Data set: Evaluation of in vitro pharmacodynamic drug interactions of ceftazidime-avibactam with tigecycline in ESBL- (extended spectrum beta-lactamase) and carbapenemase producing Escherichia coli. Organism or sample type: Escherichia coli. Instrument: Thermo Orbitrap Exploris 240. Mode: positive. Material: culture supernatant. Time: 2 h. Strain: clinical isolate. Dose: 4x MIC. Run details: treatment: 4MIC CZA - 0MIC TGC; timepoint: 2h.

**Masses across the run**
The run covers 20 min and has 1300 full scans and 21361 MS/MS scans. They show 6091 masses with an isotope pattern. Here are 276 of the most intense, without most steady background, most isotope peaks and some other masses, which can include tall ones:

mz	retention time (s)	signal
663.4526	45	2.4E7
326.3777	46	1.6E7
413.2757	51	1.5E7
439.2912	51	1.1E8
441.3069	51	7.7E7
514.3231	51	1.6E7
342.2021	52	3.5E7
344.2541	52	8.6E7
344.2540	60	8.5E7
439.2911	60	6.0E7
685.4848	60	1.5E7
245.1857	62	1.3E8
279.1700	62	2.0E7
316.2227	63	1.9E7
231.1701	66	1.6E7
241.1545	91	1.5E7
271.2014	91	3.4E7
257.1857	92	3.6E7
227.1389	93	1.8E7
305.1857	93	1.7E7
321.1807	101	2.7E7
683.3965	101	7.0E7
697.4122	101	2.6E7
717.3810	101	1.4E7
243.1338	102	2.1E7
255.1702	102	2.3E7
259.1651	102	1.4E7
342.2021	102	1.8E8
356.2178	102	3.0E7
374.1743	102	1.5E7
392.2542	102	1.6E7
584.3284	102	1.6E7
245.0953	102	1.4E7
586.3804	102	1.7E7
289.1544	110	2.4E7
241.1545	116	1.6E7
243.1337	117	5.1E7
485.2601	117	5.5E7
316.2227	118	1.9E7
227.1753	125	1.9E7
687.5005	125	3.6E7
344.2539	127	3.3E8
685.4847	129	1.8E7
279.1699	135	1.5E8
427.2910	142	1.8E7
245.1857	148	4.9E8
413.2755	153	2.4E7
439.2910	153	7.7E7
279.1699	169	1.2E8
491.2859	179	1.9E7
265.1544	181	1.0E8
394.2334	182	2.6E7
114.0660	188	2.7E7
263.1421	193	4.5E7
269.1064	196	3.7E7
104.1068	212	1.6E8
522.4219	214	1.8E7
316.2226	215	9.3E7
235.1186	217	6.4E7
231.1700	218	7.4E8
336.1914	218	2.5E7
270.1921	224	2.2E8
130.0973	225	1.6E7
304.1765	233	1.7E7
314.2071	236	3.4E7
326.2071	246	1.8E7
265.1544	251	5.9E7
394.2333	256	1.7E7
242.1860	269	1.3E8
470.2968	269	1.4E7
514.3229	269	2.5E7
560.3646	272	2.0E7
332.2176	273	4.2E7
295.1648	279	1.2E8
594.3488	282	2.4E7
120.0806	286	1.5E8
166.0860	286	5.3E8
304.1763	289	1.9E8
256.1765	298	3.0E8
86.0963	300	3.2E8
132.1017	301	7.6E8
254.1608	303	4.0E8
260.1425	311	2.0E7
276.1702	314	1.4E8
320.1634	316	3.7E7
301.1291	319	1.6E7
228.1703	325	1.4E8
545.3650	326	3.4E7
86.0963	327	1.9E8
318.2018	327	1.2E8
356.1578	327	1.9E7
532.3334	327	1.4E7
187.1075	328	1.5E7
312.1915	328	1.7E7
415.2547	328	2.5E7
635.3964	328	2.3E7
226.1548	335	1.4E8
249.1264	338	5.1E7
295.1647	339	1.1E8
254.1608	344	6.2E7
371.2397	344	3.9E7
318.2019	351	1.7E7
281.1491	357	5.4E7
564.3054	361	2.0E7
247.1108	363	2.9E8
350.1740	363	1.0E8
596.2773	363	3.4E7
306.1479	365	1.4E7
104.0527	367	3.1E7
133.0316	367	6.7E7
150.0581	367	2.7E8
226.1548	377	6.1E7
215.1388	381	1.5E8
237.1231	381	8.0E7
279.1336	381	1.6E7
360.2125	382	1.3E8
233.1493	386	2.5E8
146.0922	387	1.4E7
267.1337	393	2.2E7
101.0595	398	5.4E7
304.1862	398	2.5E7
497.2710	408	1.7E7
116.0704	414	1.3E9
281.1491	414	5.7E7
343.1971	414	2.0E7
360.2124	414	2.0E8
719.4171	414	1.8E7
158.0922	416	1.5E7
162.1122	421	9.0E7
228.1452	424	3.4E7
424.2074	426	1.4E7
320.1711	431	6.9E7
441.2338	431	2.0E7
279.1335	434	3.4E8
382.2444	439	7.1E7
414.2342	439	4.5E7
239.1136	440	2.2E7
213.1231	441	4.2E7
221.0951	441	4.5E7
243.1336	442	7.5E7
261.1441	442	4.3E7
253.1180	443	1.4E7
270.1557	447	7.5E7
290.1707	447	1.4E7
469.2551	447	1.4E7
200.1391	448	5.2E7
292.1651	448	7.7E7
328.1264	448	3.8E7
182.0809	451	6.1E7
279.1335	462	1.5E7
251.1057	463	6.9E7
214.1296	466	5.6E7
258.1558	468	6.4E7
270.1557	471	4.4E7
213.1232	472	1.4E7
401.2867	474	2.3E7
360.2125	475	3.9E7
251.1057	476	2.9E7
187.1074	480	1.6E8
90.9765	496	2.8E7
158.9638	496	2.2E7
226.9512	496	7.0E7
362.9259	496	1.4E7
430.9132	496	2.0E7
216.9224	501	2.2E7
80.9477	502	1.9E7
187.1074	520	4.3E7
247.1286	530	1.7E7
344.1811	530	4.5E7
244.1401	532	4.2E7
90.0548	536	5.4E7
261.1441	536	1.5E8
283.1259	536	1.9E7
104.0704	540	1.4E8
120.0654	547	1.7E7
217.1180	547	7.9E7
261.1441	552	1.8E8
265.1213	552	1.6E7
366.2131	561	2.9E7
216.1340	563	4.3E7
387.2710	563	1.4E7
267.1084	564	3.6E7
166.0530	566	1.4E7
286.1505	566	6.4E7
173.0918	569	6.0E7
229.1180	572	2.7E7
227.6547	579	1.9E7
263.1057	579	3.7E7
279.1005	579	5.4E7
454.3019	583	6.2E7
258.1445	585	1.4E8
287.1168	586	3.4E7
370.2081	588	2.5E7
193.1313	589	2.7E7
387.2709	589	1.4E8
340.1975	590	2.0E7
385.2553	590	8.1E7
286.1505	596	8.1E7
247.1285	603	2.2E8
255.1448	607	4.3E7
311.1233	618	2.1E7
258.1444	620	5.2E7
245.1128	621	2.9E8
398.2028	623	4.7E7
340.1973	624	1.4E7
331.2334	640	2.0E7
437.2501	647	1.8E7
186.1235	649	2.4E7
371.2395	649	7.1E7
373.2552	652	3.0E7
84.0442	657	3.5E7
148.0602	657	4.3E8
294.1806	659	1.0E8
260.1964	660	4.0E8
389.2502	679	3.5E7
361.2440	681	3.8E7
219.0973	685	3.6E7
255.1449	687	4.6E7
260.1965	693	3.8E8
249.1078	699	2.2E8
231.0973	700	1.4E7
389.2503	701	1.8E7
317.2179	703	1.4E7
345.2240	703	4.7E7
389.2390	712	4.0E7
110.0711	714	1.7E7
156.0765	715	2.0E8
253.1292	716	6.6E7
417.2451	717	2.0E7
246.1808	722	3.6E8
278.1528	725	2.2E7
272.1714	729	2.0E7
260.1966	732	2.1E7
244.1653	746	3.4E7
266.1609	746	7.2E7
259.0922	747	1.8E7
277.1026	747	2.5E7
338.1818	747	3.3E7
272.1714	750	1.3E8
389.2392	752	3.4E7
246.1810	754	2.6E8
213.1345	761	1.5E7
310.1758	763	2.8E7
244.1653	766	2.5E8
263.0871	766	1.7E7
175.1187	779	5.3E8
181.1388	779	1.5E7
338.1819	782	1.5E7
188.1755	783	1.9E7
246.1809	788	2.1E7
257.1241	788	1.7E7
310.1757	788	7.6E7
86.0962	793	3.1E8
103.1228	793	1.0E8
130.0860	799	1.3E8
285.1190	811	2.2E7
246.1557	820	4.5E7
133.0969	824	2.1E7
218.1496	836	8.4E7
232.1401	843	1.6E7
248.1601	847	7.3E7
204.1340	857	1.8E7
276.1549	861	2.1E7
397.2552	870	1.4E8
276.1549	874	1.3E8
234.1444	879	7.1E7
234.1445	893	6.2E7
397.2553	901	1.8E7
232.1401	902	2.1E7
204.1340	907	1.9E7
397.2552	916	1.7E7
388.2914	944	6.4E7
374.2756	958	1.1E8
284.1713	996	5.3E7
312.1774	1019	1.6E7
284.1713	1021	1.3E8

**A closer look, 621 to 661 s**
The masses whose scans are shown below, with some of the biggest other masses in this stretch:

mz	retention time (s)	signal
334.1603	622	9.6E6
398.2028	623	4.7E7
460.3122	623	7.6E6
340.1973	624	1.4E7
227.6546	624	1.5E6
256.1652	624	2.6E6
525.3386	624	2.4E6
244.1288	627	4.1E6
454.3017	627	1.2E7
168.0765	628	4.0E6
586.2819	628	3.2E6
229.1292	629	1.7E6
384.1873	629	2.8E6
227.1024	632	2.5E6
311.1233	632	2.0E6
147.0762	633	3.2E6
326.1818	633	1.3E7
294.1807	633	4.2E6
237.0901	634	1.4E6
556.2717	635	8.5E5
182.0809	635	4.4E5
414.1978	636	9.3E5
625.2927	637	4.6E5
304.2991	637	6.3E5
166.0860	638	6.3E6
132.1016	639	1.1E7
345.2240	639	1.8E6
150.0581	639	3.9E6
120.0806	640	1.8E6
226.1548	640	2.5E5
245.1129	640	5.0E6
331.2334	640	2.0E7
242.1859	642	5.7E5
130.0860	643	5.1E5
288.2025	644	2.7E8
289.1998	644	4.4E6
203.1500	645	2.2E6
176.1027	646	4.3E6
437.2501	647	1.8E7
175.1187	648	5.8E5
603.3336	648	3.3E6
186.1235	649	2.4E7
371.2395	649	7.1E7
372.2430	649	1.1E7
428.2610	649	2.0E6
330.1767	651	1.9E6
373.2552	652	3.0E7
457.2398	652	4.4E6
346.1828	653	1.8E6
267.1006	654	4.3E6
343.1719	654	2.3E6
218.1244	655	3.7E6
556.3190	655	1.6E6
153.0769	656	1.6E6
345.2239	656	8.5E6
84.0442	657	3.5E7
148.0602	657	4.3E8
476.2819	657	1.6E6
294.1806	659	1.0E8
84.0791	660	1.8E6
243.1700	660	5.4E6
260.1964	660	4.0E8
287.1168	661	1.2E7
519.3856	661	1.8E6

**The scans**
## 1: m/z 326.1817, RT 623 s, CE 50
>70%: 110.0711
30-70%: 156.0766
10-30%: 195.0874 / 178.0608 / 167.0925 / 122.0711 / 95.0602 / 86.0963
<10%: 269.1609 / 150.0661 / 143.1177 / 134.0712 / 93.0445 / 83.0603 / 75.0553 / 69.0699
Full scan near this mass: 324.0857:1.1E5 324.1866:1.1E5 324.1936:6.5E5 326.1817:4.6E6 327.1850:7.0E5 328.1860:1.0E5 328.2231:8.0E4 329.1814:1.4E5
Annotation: Peaks explained: 156.0766 C6H10N3O2+, 122.0711 C6H8N3+, 110.0711 C5H8N3+, 86.0963 C5H12N+. Tentatively CCC(C)C(NC(=O)CN)C(=O)NC(Cc1cnc[nH]1)C(=O)O or a related isomer (C14H23N5O4, [M+H]+). Likely class: Polypeptides.
Candidates for C14H23N5O4 [M+H]+, with the chance of each: CCC(C)C(NC(=O)CN)C(=O)NC(Cc1cnc[nH]1)C(=O)O: 0.38 | CC(C)CC(NC(=O)CN)C(=O)NC(Cc1cnc[nH]1)C(=O)O: 0.05 | not listed: 0.57

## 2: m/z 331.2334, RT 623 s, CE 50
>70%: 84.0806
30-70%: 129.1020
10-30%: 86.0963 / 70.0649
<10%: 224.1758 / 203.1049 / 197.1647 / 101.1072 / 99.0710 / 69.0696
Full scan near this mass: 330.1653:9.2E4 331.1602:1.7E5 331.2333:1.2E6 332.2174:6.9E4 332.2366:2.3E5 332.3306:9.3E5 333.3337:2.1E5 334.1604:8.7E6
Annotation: Fragments: 129.1020 C6H13N2O+, 86.0963 C5H12N+, 84.0806 C5H10N+, 70.0649 C4H8N+. Ion C15H31N4O4+, likely [M+H]+ of C15H30N4O4; structure open.
Candidates for C15H30N4O4 [M+H]+, with the chance of each: Lys-Ile-Ala, CCC(C)C(NC(=O)C(N)CCCCN)C(=O)NC(C)C(=O)O: 0.18 | Lys-Leu-Ala, CC(C)CC(NC(=O)C(N)CCCCN)C(=O)NC(C)C(=O)O: 0.04 | not listed: 0.78

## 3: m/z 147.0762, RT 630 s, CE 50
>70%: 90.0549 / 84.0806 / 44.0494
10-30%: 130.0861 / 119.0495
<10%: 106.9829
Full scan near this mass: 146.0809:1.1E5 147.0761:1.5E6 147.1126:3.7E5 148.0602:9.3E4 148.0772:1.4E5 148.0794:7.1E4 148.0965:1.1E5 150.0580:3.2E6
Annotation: Fragment formulas: 90.0549 C3H8NO2+, 44.0494 C2H6N+. The ion is C5H11N2O3+. Likely class: Carboxylic acids and derivatives.

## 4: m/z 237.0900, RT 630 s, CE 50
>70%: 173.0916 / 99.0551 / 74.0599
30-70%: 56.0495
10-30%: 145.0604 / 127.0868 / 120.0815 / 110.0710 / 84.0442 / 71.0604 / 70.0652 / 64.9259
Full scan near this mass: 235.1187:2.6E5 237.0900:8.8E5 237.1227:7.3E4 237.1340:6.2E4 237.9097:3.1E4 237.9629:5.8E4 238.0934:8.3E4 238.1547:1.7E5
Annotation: Fragment formulas: 173.0916 C7H13N2O3+, 127.0868 C6H11N2O+, 99.0551 C4H7N2O+, 84.0442 C4H6NO+, 74.0599 C3H8NO+, 56.0495 C3H6N+. Ion C8H17N2O4S+, likely [M+H]+ of C8H16N2O4S; structure open. Likely class: Carboxylic acids and derivatives.
Candidates for C8H16N2O4S [M+H]+, with the chance of each: 2-(2-aminopropanoylamino)-4-methylsulfinylbutanoic acid, CC(N)C(=O)NC(CCS(C)=O)C(=O)O: 0.17 | CC(NC(=O)C(N)CCS(C)=O)C(=O)O (in silico): 0.05 | not listed: 0.78

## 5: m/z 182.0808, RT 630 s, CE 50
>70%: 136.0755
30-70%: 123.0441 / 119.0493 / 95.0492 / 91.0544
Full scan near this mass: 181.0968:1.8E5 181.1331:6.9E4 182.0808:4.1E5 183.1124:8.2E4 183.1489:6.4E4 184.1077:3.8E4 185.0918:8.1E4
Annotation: Fragment formulas: 136.0755 C8H10NO+, 123.0441 C7H7O2+, 95.0492 C6H7O+, 91.0544 C7H7+. Putatively Tyrosine (C9H11NO3, [M+H]+): c1cc(CC(N)C(=O)O)ccc1O. Compound class: Organic acids and derivatives > Carboxylic acids and derivatives.

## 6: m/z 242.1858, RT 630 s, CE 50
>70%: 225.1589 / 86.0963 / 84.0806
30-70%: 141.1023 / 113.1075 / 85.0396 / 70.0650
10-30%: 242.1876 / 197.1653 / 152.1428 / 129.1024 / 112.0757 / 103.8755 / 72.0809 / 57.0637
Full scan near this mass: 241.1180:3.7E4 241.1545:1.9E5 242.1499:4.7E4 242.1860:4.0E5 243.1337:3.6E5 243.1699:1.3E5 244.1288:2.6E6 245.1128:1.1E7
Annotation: Assigned ions: 225.1589 C12H21N2O2+, 86.0963 C5H12N+, 85.0396 C3H5N2O+, 84.0806 C5H10N+. Ion C12H24N3O2+, likely [M+H]+ of C12H23N3O2; structure open.
Candidates for C12H23N3O2 [M+H]+, with the chance of each: 3-(4-aminobutyl)-6-(2-methylpropyl)piperazine-2,5-dione, CC(C)CC1NC(=O)C(CCCCN)NC1=O: 0.22 | 3-(4-aminobutyl)-6-[(2S)-butan-2-yl]piperazine-2,5-dione, CCC(C)C1NC(=O)C(CCCCN)NC1=O (in silico): 0.10 | not listed: 0.68

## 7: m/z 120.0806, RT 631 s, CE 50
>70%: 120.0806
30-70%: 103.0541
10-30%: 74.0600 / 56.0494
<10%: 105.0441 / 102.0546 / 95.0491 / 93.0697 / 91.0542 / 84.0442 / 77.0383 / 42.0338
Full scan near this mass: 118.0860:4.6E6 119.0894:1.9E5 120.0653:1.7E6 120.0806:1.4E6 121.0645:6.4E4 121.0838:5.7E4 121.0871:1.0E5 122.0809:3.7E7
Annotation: Assigned product ions: 103.0541 C8H7+, 93.0697 C7H9+, 91.0542 C7H7+, 77.0383 C6H5+, 56.0494 C3H6N+. The ion is C8H10N+. May be an in-source fragment.

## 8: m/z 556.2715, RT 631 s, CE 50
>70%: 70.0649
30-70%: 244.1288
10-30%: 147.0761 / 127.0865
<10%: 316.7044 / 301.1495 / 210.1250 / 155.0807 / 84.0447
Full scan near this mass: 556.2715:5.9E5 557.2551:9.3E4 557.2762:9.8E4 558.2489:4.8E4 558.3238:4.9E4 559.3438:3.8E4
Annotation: Fragments: 244.1288 C10H18N3O4+, 70.0649 C4H8N+. Ion C23H38N7O9+, likely [M+H]+ of C23H37N7O9; structure open. Likely class: Polypeptides.
Candidates for C23H37N7O9 [M+H]+, with the chance of each: CC(O)C(NC(=O)CN)C(=O)N1CCCC1C(=O)NCC(=O)N1CCCC1C(=O)NC(CCC(N)=O)C(=O)O: 0.11 | not listed: 0.89

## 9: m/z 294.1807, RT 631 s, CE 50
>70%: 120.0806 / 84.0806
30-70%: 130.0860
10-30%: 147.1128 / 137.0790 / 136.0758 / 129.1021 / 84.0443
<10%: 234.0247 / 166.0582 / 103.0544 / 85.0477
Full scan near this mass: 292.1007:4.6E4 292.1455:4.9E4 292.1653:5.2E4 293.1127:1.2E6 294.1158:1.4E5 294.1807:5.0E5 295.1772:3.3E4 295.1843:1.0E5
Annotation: Fragment formulas: 120.0806 C8H10N+, 84.0806 C5H10N+. The ion is C15H24N3O3+. Likely class: Carboxylic acids and derivatives.

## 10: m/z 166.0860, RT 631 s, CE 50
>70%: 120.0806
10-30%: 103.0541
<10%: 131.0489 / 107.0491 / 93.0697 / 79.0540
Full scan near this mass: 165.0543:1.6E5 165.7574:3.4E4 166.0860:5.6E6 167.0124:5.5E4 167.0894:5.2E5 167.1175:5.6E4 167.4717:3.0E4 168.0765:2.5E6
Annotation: Neutral losses: CH2O2 (formic acid (or H2O + CO)) to 120.0806. Marker ions: 120.0806 phenylalanine immonium. Putatively Phenylalanine (C9H11NO2, [M+H]+): NC(Cc1ccccc1)C(=O)O. Class: Organic acids and derivatives > Carboxylic acids and derivatives.

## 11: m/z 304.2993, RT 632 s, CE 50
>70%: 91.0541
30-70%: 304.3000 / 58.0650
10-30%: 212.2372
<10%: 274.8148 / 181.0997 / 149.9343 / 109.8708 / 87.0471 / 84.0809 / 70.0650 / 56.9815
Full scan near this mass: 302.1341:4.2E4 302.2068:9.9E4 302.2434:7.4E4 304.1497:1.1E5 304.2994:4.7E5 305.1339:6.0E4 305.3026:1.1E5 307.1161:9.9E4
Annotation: Assigned ions: 212.2372 C14H30N+, 91.0541 C7H7+, 58.0650 C3H8N+. The ion is C21H38N+. Likely class: Benzene and substituted derivatives.

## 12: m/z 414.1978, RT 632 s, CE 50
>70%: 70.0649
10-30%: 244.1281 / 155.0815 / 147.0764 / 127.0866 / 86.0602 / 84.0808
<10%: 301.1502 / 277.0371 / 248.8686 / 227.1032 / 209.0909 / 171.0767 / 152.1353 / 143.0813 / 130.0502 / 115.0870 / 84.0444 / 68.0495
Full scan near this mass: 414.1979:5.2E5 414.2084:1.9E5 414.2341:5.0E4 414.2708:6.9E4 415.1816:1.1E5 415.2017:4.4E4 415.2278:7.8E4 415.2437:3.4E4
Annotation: Assigned product ions: 244.1281 C10H18N3O4+, 127.0866 C6H11N2O+, 86.0602 C4H8NO+, 70.0649 C4H8N+. Ion C17H28N5O7+, likely [M+H]+ of C17H27N5O7; structure open. Likely class: Polypeptides.

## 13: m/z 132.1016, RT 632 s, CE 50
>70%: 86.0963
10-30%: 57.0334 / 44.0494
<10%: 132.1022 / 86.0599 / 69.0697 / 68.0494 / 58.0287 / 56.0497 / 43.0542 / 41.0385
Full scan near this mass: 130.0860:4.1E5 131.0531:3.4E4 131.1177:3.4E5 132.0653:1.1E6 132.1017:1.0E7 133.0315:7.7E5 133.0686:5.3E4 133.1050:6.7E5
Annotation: Neutral losses: CH2O2 (formic acid (or H2O + CO)) to 86.0963, C4H8O2 (C4H8O2) to 44.0494. Characteristic ions: 86.0963 leucine/isoleucine immonium. C6H13NO2, [M+H]+: Leucine or an isomer (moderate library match). CC(C)CC(N)C(=O)O Could also be Norleucine (CCCCC(N)C(=O)O).

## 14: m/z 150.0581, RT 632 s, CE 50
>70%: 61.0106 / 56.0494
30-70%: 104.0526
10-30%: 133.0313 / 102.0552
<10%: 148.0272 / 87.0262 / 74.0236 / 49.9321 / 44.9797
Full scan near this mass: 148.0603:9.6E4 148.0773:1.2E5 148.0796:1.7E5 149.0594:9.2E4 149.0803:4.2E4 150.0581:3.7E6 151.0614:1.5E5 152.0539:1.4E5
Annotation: [M+H]+, C5H11NO2S, CSCCC(N)C(=O)O, Methionine [level 2]

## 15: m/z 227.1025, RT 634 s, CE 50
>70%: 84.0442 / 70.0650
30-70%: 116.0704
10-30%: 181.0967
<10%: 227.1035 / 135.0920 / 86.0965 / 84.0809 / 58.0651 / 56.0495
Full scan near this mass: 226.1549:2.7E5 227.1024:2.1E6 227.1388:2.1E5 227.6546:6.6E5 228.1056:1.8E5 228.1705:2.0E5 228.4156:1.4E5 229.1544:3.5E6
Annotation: Assigned ions: 181.0967 C9H13N2O2+, 116.0704 C5H10NO2+, 84.0442 C4H6NO+, 70.0650 C4H8N+. Putatively PyroGlu-Pro (C10H14N2O4, [M+H]+): C1CCN(C(=O)C2CCC(=O)N2)C1C(=O)O

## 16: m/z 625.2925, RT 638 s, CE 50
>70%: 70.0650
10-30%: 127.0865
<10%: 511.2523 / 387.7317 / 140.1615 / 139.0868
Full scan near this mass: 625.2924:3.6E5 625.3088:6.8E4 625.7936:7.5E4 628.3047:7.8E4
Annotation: Fragments: 139.0868 C7H11N2O+, 127.0865 C6H11N2O+, 70.0650 C4H8N+. Ion formula probably C26H41N8O10+.

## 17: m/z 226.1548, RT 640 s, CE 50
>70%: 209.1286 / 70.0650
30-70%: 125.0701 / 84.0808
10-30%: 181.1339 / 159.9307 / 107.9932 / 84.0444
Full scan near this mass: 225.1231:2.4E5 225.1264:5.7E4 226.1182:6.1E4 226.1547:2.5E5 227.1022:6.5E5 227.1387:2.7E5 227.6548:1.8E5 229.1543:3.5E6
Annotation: Losses from the precursor: NH3 to 209.1286, CH3NO to 181.1339. Ion C11H20N3O2+, likely [M+H]+ of C11H19N3O2; structure open.

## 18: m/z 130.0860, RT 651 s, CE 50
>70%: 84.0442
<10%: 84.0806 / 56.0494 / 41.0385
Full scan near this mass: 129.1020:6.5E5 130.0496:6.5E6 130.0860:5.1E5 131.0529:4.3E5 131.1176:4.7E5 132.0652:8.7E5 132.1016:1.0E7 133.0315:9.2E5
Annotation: Losses from the precursor: C2H6O to 84.0442. Fragments: 84.0442 C4H6NO+, 56.0494 C3H6N+. [M+H]+ of C6H11NO2; best candidate, uncertain: Pipecolic acid, O=C(O)C1CCCCN1. The spectrum may be mixed.
Candidates for C6H11NO2 [M+H]+, with the chance of each: Pipecolic acid, O=C(O)C1CCCCN1: 0.65 | not listed: 0.35

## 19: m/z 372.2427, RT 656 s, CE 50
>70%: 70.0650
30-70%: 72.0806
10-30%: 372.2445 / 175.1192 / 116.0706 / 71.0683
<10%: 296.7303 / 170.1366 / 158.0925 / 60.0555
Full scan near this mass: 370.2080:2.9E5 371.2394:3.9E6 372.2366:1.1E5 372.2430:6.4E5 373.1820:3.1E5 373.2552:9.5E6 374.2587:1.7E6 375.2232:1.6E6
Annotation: Tentatively prolylvalylarginine, CC(C)C(NC(=O)C1CCCN1)C(=O)NC(CCCN=C(N)N)C(=O)O or a related isomer (C16H30N6O4, [M+H]+). Likely class: Polypeptides. The selected precursor is its M+1 isotope peak.

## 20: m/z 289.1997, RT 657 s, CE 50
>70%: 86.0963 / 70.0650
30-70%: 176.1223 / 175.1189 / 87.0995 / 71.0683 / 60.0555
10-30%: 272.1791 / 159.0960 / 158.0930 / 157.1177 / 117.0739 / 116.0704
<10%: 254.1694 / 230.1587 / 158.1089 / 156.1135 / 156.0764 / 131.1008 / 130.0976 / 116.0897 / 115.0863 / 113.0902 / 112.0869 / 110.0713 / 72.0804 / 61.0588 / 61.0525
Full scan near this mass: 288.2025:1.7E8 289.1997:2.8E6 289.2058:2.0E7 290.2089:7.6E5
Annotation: Small ions: 130.0976 C5H12N3O+, 112.0869 C5H10N3+, 86.0963 C5H12N+, 72.0804 C4H10N+, 70.0650 C4H8N+. Often a marker: 86.0963 (leucine or isoleucine immonium), 70.0650 (proline immonium); isomers are possible. The spectrum may be mixed.

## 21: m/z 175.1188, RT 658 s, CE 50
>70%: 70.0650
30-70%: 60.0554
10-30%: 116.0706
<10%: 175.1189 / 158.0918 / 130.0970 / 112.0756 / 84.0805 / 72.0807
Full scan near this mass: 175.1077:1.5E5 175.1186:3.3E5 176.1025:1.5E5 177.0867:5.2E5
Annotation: Assigned product ions: 116.0706 C5H10NO2+, 70.0650 C4H8N+. Neutral formula C6H14N4O2 ([M+H]+); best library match Arginine, SMILES N=C(N)NCCCC(N)C(=O)O. (Organic acids and derivatives > Carboxylic acids and derivatives)

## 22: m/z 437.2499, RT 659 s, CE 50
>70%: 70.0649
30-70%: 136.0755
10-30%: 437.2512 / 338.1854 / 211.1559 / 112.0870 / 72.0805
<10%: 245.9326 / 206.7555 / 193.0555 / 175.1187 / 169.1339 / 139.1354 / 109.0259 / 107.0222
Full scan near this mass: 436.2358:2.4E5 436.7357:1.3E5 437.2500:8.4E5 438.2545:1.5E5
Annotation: Ion C20H33N6O5+, likely [M+H]+ of C20H32N6O5; structure open. Likely class: Polypeptides.
Candidates for C20H32N6O5 [M+H]+, with the chance of each: Arg-Val-Tyr, CC(C)C(NC(=O)C(N)CCCN=C(N)N)C(=O)NC(Cc1ccc(O)cc1)C(=O)O: 0.17 | not listed: 0.83

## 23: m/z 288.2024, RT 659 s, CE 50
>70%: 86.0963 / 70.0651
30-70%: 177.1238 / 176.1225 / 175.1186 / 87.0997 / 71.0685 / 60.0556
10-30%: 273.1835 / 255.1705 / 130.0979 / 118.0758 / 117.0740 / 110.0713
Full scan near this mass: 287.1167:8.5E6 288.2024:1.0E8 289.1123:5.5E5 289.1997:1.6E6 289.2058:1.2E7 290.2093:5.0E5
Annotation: Peaks explained: 177.1238 C7H17N2O3+, 86.0963 C5H12N+, 70.0651 C4H8N+. Ion C12H26N5O3+, likely [M+H]+ of C12H25N5O3; structure open. Likely class: Carboxylic acids and derivatives.

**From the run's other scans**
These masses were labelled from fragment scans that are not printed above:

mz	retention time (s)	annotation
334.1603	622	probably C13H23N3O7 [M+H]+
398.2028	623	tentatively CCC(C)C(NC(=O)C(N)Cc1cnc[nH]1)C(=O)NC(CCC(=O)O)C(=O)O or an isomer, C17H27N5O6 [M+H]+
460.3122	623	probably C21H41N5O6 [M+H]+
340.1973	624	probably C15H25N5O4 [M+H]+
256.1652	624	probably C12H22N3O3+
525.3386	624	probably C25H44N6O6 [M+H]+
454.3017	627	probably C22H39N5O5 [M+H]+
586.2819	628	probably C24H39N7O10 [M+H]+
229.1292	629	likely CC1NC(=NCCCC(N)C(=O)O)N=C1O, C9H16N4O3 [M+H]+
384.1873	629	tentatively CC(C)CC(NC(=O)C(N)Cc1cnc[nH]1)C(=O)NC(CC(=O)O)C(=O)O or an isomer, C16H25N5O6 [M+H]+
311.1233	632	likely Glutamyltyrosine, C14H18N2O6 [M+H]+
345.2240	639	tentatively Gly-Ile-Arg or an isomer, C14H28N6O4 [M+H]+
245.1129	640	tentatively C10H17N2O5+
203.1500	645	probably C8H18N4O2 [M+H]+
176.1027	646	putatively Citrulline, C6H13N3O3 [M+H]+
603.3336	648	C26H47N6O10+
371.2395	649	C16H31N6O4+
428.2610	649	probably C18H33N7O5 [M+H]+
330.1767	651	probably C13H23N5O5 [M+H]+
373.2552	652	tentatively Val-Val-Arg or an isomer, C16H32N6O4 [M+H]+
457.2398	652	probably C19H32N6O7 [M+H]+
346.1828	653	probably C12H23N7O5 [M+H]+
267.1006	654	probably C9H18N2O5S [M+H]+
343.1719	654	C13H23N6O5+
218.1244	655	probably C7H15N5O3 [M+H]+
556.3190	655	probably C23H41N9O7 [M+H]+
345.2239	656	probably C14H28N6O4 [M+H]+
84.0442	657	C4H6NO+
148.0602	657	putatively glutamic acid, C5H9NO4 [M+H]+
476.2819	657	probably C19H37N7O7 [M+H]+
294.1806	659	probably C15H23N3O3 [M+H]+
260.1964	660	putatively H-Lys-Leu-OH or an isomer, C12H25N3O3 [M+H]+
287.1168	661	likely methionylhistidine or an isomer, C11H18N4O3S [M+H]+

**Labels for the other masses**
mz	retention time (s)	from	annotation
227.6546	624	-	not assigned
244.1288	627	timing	probably [M+NH4]+ of the molecule that gives 227.1024 (putatively PyroGlu-Pro)
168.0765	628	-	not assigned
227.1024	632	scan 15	putatively PyroGlu-Pro, C10H14N2O4 [M+H]+
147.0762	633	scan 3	C5H11N2O3+
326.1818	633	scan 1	tentatively CCC(C)C(NC(=O)CN)C(=O)NC(Cc1cnc[nH]1)C(=O)O or an isomer, C14H23N5O4 [M+H]+
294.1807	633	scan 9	C15H24N3O3+
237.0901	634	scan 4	probably C8H16N2O4S [M+H]+
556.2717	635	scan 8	probably C23H37N7O9 [M+H]+
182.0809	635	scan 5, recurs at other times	putatively Tyrosine, C9H11NO3 [M+H]+ (perhaps background, or a peak's tail)
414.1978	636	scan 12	probably C17H27N5O7 [M+H]+
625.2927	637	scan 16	tentatively C26H41N8O10+
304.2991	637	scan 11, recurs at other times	C21H38N+ (perhaps background, or a peak's tail)
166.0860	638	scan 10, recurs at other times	putatively Phenylalanine, C9H11NO2 [M+H]+ (perhaps background, or a peak's tail)
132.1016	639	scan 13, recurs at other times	tentatively Leucine or an isomer, C6H13NO2 [M+H]+ (perhaps background, or a peak's tail)
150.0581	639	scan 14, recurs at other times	putatively Methionine, C5H11NO2S [M+H]+ (perhaps background, or a peak's tail)
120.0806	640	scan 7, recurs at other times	C8H10N+ (perhaps background, or a peak's tail)
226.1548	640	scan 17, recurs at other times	probably C11H19N3O2 [M+H]+ (perhaps background, or a peak's tail)
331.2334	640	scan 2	probably C15H30N4O4 [M+H]+
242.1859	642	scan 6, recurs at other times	probably C12H23N3O2 [M+H]+ (perhaps background, or a peak's tail)
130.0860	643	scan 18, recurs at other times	tentatively Pipecolic acid, C6H11NO2 [M+H]+ (the spectrum may be mixed) (perhaps background, or a peak's tail)
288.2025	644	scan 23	probably C12H25N5O3 [M+H]+
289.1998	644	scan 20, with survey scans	probably an isotope peak of 288.2025
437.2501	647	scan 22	probably C20H32N6O5 [M+H]+
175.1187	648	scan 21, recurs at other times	putatively Arginine, C6H14N4O2 [M+H]+ (perhaps background, or a peak's tail)
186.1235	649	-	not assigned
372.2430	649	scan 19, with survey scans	probably an isotope peak of 371.2395
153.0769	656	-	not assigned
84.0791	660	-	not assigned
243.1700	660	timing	probably [M+H-NH3]+ of the molecule that gives 260.1964 (putatively H-Lys-Leu-OH or an isomer)
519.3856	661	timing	probably [2M+H]+ of the molecule that gives 260.1964 (putatively H-Lys-Leu-OH or an isomer)

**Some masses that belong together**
- At 632 s, 2 masses probably come from one molecule, putatively PyroGlu-Pro (C10H14N2O4): 227.1024 [M+H]+ and 244.1288 [M+NH4]+.
- At 660 s, 3 masses probably come from one molecule, putatively H-Lys-Leu-OH or an isomer (C12H25N3O3): 260.1964 [M+H]+, 519.3856 [2M+H]+ and 243.1700 [M+H-NH3]+.